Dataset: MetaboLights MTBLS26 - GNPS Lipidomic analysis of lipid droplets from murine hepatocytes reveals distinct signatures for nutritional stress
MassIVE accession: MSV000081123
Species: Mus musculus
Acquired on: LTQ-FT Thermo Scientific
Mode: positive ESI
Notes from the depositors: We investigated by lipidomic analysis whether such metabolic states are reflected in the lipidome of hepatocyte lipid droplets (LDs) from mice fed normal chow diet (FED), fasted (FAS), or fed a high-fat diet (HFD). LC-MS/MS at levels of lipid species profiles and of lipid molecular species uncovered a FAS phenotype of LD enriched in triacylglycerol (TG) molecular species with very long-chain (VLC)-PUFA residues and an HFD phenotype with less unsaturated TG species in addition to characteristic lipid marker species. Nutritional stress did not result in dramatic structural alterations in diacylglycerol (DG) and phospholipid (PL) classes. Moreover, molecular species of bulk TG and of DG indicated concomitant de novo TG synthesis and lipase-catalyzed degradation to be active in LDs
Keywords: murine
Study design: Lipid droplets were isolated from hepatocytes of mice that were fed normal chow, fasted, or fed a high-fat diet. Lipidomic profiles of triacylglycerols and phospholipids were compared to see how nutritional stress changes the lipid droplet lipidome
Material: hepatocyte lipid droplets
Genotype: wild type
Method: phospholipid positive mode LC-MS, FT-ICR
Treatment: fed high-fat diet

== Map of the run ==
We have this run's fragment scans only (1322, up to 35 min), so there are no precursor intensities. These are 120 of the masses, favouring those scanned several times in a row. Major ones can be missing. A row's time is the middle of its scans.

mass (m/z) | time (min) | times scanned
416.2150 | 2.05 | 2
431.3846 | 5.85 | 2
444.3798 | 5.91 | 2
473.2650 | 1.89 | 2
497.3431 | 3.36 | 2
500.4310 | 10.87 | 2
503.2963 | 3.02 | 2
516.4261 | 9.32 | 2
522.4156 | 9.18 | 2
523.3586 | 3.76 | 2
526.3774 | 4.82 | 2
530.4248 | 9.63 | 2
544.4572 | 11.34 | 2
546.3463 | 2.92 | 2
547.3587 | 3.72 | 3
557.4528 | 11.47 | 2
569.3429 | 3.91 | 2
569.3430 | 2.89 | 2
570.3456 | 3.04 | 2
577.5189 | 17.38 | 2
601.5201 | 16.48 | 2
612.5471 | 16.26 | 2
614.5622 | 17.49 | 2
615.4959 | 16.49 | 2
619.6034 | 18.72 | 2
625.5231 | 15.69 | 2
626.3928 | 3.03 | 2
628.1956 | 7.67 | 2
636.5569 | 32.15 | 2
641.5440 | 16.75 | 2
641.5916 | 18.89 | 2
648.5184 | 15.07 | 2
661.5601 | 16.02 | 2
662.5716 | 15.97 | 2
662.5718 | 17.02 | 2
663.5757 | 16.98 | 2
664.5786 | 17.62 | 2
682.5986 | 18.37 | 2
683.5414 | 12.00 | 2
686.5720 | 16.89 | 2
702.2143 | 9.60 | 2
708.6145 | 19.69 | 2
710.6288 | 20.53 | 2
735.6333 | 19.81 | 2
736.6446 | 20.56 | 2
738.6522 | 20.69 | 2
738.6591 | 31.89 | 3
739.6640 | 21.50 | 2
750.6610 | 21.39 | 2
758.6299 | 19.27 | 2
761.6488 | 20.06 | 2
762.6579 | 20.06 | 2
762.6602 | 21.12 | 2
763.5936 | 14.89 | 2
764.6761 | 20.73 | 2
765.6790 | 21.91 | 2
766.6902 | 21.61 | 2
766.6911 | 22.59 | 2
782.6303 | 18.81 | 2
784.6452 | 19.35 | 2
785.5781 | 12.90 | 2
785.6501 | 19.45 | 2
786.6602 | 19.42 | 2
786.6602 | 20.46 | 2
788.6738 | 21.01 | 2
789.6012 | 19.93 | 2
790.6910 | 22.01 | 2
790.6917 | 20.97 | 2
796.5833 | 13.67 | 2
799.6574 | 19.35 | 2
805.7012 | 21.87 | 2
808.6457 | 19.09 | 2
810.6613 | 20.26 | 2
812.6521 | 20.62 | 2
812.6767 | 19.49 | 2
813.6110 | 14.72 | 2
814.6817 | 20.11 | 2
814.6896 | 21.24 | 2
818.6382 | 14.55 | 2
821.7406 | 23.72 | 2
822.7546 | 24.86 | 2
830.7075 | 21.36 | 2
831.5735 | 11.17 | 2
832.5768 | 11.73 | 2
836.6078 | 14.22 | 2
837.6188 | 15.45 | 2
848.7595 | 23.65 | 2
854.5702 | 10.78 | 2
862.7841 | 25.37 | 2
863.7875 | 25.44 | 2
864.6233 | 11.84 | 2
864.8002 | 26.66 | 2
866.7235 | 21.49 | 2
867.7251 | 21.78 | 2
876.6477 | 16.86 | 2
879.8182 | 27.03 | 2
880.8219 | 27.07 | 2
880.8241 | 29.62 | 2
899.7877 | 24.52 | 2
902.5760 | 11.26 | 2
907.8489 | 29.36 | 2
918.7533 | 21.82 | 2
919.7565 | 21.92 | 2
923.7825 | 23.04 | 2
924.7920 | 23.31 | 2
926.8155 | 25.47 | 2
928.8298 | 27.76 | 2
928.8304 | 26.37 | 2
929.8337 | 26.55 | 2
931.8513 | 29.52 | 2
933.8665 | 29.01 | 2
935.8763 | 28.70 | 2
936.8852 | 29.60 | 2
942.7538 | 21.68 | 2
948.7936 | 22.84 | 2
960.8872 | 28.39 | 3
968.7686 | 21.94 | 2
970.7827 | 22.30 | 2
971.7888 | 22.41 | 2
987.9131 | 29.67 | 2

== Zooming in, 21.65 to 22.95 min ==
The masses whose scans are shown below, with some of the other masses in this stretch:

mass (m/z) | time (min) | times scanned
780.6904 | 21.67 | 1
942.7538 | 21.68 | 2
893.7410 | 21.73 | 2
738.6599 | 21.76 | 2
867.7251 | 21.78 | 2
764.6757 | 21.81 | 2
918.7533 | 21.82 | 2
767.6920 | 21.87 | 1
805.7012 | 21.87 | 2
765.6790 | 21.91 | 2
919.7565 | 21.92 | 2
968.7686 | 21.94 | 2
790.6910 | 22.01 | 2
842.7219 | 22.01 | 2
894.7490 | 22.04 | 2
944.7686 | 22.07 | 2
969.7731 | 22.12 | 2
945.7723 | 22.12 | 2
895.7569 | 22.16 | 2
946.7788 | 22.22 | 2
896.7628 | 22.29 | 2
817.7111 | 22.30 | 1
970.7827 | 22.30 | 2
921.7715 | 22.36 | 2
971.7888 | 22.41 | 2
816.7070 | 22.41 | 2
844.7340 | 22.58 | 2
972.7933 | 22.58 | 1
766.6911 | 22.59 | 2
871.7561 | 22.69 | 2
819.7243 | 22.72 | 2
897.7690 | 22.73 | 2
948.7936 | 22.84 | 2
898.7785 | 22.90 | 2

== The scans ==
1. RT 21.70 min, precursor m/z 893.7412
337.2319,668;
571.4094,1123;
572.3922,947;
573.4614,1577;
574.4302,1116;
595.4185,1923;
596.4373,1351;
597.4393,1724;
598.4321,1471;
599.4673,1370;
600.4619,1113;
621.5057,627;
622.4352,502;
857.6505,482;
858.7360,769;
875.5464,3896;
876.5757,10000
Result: Best ion formula, uncertain: C57H98NO6+. What was isolated is the M+1 isotope of that ion.

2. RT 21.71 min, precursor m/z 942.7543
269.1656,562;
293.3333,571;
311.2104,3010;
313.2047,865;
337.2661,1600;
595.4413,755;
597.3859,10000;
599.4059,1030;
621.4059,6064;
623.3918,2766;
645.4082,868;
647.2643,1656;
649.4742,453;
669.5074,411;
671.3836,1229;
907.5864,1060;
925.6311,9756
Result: Best ion formula, uncertain: C61H100NO6+. A better scan would help confirm this. Some main peaks are unassigned, so the spectrum may be mixed.

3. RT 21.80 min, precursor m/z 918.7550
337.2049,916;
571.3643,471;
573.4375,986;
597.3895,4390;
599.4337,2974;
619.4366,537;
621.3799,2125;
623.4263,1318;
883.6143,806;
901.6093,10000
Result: Fragments: 623.4263 C39H59O6+, 619.4366 C40H59O5+, 599.4337 C37H59O6+. Best ion formula, uncertain: C59H100NO6+. Some main peaks are unassigned, so the spectrum may be mixed.

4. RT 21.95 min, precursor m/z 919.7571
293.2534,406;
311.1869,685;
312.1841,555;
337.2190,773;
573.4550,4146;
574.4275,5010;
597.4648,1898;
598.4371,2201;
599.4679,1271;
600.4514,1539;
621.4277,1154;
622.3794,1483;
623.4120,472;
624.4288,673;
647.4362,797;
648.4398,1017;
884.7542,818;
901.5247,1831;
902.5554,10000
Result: Best ion formula, uncertain: C59H100NO6+. What was isolated is the M+1 isotope of that ion.

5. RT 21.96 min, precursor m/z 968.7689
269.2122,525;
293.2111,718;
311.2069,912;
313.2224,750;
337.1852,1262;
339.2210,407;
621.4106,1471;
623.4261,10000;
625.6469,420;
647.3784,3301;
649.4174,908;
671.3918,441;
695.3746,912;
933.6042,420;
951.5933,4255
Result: Fragment formulas: 623.4261 C39H59O6+, 621.4106 C39H57O6+. Best ion formula, uncertain: C63H102NO6+.

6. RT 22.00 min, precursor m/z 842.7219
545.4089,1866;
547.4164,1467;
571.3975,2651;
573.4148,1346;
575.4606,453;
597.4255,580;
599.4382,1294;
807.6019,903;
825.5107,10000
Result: Best ion formula, uncertain: C51H97NNaO6+. Another ion of the same compound would help confirm this. Some main peaks are unassigned, so the spectrum may be mixed.

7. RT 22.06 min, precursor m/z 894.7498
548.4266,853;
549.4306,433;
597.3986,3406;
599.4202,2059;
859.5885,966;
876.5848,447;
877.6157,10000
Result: Best ion formula, uncertain: C57H100NO6+. A better scan would help confirm this. Some main peaks are unassigned, so the spectrum may be mixed.

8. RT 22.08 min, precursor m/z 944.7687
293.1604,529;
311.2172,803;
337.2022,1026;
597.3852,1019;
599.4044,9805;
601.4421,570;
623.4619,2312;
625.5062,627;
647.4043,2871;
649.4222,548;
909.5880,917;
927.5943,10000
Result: Best ion formula, uncertain: C61H102NO6+. A better scan would help confirm this. Some main peaks are unassigned, so the spectrum may be mixed.

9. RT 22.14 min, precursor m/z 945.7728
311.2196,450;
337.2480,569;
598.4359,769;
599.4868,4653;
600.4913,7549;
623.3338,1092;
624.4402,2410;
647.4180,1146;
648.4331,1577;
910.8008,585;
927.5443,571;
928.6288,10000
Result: Best ion formula, uncertain: C61H102NO6+. What was isolated is the M+1 isotope of that ion.

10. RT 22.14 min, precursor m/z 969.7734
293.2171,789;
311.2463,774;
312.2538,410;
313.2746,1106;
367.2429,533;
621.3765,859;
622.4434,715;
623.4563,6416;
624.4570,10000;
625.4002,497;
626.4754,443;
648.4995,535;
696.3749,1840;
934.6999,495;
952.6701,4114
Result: Best ion formula, uncertain: C63H102NO6+. What was isolated is the M+1 isotope of that ion.

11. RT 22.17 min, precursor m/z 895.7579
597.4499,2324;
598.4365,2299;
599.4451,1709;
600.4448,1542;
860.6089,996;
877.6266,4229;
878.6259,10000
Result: Best ion formula, uncertain: C57H100NO6+. What was isolated is the M+1 isotope of that ion.

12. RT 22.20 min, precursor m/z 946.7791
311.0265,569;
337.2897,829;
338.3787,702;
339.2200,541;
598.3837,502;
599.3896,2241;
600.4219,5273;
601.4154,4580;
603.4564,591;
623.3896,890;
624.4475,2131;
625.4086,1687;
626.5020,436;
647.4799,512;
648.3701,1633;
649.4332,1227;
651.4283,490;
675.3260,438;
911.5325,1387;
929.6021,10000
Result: Best ion formula, uncertain: C61H104NO6+. A better scan would help confirm this. Some main peaks are unassigned, so the spectrum may be mixed.

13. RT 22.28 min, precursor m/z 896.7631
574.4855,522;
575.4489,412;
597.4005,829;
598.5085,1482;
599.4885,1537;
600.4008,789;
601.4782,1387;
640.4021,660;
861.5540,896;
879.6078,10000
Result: Best ion formula, uncertain: C57H102NO6+. A better scan would help confirm this. Some main peaks are unassigned, so the spectrum may be mixed.

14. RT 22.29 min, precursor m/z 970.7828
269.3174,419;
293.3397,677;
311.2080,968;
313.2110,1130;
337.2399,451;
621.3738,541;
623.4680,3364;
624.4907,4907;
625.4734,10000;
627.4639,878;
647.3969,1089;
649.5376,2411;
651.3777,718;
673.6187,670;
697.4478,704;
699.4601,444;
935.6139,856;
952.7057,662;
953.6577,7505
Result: Peaks explained: 673.6187 C44H81O4+, 627.4639 C39H63O6+, 623.4680 C40H63O5+. Best ion formula, uncertain: C63H104NO6+.

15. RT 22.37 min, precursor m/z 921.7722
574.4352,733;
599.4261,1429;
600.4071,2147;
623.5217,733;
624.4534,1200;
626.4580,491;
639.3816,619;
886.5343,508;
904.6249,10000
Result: Best ion formula, uncertain: C59H102NO6+. What was isolated is the M+1 isotope of that ion.

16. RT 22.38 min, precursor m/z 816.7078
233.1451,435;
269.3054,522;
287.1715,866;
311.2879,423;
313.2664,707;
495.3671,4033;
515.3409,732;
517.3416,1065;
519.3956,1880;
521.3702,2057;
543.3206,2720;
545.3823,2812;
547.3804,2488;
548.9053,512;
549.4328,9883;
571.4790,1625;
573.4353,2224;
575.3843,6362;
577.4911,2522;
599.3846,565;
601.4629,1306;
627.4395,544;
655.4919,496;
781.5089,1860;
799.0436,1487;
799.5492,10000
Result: Best ion formula, uncertain: C51H94NO6+. Some main peaks are unassigned, so the spectrum may be mixed.

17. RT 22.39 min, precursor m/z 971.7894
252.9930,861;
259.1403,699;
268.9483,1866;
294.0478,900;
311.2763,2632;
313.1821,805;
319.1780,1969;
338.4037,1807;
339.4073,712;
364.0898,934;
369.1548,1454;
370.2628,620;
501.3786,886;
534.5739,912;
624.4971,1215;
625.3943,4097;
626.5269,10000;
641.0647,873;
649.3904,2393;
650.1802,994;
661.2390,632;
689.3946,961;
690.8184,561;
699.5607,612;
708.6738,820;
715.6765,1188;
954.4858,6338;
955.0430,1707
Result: Best ion formula, uncertain: C63H104NO6+. What was isolated is the M+1 isotope of that ion.

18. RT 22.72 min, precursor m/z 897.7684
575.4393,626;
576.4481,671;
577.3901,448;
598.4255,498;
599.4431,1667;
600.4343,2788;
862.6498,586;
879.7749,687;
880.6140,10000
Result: Best ion formula, uncertain: C57H102NO6+. What was isolated is the M+1 isotope of that ion.

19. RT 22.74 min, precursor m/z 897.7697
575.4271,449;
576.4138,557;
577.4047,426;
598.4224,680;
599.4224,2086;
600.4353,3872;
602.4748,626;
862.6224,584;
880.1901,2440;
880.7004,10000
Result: Best ion formula, uncertain: C57H102NO6+. What was isolated is the M+1 isotope of that ion.

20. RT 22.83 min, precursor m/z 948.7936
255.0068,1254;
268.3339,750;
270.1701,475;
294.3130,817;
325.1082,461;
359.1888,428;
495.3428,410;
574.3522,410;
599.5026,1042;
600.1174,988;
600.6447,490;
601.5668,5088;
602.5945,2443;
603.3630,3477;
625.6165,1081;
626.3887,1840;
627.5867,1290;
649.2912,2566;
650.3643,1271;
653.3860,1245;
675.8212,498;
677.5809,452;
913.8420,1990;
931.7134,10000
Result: Best ion formula, uncertain: C61H106NO6+. A better scan would help confirm this. Some main peaks are unassigned, so the spectrum may be mixed.

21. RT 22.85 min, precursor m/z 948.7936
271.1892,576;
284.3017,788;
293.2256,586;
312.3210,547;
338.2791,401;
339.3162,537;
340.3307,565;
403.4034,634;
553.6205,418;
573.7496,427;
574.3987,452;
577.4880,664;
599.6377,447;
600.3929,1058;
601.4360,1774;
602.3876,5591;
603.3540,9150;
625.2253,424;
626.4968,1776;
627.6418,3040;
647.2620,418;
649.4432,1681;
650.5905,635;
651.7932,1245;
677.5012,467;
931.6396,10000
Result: Best ion formula, uncertain: C61H106NO6+. A better scan would help confirm this. Some main peaks are unassigned, so the spectrum may be mixed.

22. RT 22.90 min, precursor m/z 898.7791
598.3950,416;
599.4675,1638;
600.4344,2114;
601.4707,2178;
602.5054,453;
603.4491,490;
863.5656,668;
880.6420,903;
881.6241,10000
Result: Best ion formula, uncertain: C57H102NO6+. What was isolated is the M+2 isotope of that ion.

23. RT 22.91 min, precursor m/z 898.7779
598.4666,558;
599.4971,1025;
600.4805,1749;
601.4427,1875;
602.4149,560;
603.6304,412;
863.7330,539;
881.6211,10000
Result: Best ion formula, uncertain: C57H102NO6+. What was isolated is the M+2 isotope of that ion.

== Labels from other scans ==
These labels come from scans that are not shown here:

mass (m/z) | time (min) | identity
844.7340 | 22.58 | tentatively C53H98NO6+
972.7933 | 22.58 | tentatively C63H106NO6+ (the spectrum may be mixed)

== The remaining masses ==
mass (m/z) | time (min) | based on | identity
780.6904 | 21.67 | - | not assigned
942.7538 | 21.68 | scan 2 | tentatively C61H100NO6+ (the spectrum may be mixed)
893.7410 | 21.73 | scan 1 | perhaps an isotope peak of C57H98NO6+
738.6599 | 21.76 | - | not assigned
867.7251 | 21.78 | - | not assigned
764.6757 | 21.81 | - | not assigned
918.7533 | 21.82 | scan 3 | tentatively C59H100NO6+ (the spectrum may be mixed)
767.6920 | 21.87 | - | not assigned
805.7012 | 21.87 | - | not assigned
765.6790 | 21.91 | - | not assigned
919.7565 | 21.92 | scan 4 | perhaps an isotope peak of C59H100NO6+
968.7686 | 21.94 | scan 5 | tentatively C63H102NO6+
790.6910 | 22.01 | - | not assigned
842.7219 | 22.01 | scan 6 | tentatively C51H97NNaO6+ (the spectrum may be mixed)
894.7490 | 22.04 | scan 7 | tentatively C57H100NO6+ (the spectrum may be mixed)
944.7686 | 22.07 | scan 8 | tentatively C61H102NO6+ (the spectrum may be mixed)
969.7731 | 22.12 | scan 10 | perhaps an isotope peak of C63H102NO6+
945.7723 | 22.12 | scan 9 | perhaps an isotope peak of C61H102NO6+
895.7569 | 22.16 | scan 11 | perhaps an isotope peak of C57H100NO6+
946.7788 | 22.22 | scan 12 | tentatively C61H104NO6+ (the spectrum may be mixed)
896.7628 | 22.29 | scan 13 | tentatively C57H102NO6+ (the spectrum may be mixed)
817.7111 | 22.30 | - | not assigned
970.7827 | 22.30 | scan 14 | tentatively C63H104NO6+
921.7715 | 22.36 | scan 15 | perhaps an isotope peak of C59H102NO6+
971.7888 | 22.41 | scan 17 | perhaps an isotope peak of C63H104NO6+
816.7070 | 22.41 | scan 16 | tentatively C51H94NO6+ (the spectrum may be mixed)
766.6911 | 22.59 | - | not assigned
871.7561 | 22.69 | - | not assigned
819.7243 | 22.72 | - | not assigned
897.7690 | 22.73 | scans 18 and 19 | perhaps an isotope peak of C57H102NO6+
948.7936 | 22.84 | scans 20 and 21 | tentatively C61H106NO6+ (the spectrum may be mixed)
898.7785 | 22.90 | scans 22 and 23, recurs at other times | perhaps an isotope peak of C57H102NO6+ (perhaps background, or a peak's tail)